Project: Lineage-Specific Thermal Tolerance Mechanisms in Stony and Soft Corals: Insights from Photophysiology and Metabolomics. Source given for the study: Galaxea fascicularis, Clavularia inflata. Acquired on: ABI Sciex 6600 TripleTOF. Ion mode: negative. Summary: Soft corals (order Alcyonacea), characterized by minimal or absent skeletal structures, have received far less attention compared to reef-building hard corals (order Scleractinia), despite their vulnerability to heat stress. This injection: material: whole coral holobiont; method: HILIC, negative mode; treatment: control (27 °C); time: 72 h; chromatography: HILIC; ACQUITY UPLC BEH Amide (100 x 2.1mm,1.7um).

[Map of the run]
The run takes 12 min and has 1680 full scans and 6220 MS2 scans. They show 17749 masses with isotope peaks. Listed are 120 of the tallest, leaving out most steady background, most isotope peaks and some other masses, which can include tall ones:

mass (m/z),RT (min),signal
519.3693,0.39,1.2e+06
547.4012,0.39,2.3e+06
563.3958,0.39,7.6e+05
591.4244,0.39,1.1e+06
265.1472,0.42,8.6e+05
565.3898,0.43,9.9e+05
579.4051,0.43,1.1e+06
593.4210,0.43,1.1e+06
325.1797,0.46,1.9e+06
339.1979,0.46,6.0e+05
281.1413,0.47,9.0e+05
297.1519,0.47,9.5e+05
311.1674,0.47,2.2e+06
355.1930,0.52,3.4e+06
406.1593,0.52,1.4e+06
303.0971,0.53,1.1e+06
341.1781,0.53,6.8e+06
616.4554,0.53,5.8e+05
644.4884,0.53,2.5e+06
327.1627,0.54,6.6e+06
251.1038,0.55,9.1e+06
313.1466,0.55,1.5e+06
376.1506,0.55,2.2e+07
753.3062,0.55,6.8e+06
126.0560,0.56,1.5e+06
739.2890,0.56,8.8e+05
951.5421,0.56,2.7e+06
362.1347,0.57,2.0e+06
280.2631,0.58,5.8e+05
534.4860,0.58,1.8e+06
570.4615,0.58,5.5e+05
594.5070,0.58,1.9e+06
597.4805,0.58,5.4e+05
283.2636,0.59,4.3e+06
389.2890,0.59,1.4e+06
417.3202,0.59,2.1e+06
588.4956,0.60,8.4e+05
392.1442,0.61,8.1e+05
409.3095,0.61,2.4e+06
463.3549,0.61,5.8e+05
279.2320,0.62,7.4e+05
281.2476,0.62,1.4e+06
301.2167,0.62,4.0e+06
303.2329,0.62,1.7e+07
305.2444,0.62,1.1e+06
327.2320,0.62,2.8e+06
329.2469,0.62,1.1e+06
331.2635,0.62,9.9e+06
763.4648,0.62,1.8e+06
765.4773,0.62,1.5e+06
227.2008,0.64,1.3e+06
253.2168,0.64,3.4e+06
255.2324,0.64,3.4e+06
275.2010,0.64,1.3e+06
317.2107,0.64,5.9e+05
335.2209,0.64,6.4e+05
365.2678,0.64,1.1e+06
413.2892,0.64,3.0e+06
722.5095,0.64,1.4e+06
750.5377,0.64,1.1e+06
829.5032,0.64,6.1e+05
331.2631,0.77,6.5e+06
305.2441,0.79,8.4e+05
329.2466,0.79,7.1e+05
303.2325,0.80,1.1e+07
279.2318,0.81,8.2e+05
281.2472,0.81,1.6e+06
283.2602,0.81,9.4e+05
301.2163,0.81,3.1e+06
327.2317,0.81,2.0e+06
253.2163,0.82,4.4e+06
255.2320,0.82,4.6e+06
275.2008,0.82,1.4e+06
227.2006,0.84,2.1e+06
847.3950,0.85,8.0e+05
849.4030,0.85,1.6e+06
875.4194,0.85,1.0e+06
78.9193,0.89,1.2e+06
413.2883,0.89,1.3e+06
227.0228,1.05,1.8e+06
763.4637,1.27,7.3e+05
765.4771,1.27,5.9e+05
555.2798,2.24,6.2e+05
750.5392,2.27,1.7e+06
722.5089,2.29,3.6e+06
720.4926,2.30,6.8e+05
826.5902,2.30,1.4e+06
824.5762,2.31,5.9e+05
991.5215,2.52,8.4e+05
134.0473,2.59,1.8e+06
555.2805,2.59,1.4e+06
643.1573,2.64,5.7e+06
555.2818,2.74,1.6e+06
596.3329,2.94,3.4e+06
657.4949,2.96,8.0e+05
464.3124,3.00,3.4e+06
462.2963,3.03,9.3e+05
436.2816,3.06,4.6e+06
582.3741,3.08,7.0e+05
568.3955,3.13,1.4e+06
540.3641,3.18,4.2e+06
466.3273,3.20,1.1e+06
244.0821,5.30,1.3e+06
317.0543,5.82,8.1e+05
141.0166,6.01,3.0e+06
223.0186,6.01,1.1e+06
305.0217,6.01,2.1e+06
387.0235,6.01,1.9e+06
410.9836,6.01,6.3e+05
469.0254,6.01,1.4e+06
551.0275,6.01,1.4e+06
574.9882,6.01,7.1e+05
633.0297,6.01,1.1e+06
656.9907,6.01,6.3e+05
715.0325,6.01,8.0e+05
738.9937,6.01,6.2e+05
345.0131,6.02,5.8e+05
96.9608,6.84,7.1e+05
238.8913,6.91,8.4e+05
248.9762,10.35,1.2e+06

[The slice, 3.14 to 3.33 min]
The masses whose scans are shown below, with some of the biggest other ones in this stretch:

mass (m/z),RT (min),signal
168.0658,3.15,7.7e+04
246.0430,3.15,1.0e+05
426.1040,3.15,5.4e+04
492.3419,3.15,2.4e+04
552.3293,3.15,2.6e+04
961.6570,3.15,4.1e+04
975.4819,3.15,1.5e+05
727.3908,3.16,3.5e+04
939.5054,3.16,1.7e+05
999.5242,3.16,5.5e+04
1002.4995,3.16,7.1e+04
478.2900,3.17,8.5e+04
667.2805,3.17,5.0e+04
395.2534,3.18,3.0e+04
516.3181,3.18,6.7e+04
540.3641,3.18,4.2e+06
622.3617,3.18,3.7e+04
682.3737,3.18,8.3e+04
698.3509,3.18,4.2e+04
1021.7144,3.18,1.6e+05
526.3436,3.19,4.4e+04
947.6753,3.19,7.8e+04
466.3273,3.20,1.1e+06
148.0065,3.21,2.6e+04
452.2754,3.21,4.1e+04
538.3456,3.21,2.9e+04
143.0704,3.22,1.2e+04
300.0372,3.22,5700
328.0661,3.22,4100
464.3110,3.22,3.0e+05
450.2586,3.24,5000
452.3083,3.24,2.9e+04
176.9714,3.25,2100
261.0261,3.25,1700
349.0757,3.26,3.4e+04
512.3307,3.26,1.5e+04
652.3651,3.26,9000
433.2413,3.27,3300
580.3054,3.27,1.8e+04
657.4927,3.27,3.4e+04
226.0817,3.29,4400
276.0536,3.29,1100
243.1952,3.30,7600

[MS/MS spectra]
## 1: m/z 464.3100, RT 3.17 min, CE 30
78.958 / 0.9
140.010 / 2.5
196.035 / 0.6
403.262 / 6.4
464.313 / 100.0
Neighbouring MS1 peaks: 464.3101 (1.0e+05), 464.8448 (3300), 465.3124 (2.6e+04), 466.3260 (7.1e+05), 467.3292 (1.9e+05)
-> Probably LPE O-18:1, C23H48NO6P, as [M-H]-. Estimated probability 0.82.
Annotated peaks: 78.958 O3P- | 140.010 C2H7NO4P- | 403.262 C21H40O5P- | 464.313 C23H47NO6P- precursor

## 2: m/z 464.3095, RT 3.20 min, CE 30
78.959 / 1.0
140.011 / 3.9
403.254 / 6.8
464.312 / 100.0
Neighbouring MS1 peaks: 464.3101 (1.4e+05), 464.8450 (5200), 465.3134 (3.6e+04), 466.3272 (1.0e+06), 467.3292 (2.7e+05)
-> Ion formula C23H47NO6P-; adduct and structure open.

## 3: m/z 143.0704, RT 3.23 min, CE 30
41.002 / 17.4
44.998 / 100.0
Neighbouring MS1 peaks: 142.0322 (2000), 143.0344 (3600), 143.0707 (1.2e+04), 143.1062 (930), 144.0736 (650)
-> C7H11O3-; most likely C7H12O3 as [M-H]-. No structure assigned. A better scan would help confirm this. Estimated probability 0.93.
Possible structures for C7H12O3 [M-H]- (probability): 5-hydroxy-2,2-dimethyl-3-oxopentanal, CC(C)(C=O)C(=O)CCO, p=12% | 6-hydroxy-3-methylhexane-2,4-dione, CC(=O)C(C)C(=O)CCO, p=6% | 4,4-dimethyl-5-oxopentanoic acid, CC(C)(C=O)CCC(=O)O, p=4% | 4-formylhexanoic acid, CCC(C=O)CCC(=O)O, p=4% | 4-propionyl butyric acid, CCC(=O)CCCC(=O)O, p=3% | other, p=71%
Annotated peaks: 41.002 C2HO- | 44.998 CHO2-

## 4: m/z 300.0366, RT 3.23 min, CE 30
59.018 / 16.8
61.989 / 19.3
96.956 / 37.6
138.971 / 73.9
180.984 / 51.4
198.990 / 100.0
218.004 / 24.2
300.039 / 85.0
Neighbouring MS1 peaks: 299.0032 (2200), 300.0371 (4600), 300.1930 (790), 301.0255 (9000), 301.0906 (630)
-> Ion formula C8H14NO9S-; adduct and structure open. Estimated probability 1.00. Likely class: Organooxygen compounds.
Annotated peaks: 138.971 C2H3O5S- | 300.039 C8H14NO9S- precursor

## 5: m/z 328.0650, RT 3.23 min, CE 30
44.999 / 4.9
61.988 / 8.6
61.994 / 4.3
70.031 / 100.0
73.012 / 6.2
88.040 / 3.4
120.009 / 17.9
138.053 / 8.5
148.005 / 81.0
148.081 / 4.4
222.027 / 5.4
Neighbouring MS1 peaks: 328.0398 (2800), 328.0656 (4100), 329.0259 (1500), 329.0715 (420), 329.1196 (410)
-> Losses from the precursor: C6H12O6 to 148.005. By mass alone: 70.031 C3H4NO-. No confident formula. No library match.

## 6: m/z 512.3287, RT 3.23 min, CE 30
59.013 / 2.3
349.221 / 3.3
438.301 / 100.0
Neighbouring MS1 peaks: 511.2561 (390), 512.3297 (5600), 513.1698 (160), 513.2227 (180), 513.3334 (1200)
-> Tentative composition C24H51NO8P-. This ion alone may not settle the call. Estimated probability 0.86.
Annotated peaks: 438.301 C21H45NO6P-

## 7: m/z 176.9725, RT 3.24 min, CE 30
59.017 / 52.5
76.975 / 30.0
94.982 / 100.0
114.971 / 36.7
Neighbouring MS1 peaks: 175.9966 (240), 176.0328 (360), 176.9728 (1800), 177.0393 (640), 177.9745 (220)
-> Likely inorganic or metal-containing ion. A better scan would help confirm this. Estimated probability 0.78.

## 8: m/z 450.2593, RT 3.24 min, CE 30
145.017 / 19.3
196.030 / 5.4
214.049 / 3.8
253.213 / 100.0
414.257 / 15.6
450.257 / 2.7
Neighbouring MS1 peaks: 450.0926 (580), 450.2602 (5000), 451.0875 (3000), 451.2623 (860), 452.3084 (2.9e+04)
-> LPE 16:1, C21H42NO7P, [M-H]-; lysophosphatidylethanolamine by its class-specific fragments.

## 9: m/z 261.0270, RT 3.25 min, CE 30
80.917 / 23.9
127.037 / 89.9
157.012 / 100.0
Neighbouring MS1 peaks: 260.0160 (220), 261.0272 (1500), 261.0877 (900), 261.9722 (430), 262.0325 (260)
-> Tentative composition C6H13O9S-. This ion alone may not settle the call. Some main peaks are unassigned, so the spectrum may be mixed.

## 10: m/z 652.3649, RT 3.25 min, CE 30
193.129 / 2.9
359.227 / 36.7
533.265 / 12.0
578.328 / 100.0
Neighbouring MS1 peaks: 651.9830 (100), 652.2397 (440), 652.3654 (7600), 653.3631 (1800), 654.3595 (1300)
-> Tentative composition C34H54NO11-. Estimated probability 0.57.
Annotated peaks: 578.328 C31H48NO9-

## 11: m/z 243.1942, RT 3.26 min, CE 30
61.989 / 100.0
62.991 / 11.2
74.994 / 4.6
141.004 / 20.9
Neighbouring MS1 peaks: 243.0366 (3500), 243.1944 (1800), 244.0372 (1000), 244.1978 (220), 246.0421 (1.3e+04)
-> Tentative composition C14H27O3-. Some main peaks are unassigned, so the spectrum may be mixed. The spectrum may be mixed.

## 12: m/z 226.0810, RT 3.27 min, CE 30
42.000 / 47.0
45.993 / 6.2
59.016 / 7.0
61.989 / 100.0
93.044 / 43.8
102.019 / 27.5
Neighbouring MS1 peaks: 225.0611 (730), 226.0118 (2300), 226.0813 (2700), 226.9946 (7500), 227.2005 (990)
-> Ion formula C9H12N3O4-; adduct and structure open. Estimated probability 0.96.
Annotated peaks: 42.000 CNO- | 102.019 C3H4NO3-

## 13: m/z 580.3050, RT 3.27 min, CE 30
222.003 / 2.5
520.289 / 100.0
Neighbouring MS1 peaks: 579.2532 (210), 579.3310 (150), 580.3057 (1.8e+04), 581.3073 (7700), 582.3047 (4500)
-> Tentative composition C26H53ClNNaO7P-. This ion alone may not settle the call. Estimated probability 0.51.
Annotated peaks: 520.289 C24H49ClNNaO5P-

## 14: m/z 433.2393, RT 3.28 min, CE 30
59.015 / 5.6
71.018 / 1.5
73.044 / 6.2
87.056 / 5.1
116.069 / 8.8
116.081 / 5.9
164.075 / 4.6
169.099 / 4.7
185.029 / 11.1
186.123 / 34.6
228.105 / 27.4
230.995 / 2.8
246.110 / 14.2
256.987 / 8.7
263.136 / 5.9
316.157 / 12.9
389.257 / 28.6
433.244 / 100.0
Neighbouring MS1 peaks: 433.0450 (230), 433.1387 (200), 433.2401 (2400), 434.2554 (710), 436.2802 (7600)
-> By mass alone: 87.056 C3H7N2O-, 59.015 C2H3O2-. No confident formula. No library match.

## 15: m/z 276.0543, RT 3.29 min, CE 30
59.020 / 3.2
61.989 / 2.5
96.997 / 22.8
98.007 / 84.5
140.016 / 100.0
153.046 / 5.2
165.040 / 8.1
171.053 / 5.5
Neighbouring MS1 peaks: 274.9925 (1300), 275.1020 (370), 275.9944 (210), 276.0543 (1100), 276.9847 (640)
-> Formula candidates: C10H14NO6S-, score 0.66. The first would be C10H15NO6S as [M-H]-. If C10H14NO6S-: fragment formulas: 165.040 C5H9O6-, 140.016 C6H6NOS-, 98.007 C4H4NS-, 96.997 CH5O3S-. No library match.

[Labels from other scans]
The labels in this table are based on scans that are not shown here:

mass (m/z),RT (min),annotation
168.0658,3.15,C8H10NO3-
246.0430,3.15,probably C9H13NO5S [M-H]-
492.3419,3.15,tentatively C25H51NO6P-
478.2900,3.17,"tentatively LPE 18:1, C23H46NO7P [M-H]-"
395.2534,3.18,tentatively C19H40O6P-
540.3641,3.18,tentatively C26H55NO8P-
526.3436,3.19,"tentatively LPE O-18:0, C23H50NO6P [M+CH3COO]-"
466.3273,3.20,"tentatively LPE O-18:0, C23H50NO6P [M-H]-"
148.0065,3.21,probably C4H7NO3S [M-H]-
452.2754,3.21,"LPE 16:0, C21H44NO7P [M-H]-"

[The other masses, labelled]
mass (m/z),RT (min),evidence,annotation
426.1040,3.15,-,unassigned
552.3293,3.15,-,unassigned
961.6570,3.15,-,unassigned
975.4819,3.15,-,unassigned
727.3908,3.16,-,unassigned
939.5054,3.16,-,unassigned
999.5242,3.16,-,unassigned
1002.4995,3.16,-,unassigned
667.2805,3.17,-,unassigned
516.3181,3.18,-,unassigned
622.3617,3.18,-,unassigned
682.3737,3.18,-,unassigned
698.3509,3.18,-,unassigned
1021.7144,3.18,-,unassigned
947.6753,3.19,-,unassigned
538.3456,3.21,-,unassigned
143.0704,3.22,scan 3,probably C7H12O3 [M-H]-
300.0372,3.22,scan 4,C8H14NO9S-
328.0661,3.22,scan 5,unassigned
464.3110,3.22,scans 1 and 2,"likely LPE O-18:1, C23H48NO6P [M-H]-"
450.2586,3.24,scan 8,"LPE 16:1, C21H42NO7P [M-H]-"
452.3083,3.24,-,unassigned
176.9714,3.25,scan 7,probably an inorganic or metal-containing ion
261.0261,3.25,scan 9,tentatively C6H13O9S- (the spectrum may be mixed)
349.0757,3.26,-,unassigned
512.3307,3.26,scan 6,tentatively C24H51NO8P-
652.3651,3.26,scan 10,tentatively C34H54NO11-
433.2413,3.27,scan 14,unassigned
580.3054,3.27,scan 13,tentatively C26H53ClNNaO7P-
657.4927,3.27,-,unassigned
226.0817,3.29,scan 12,C9H12N3O4-
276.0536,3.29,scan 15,unassigned
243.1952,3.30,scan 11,tentatively C14H27O3- (the spectrum may be mixed)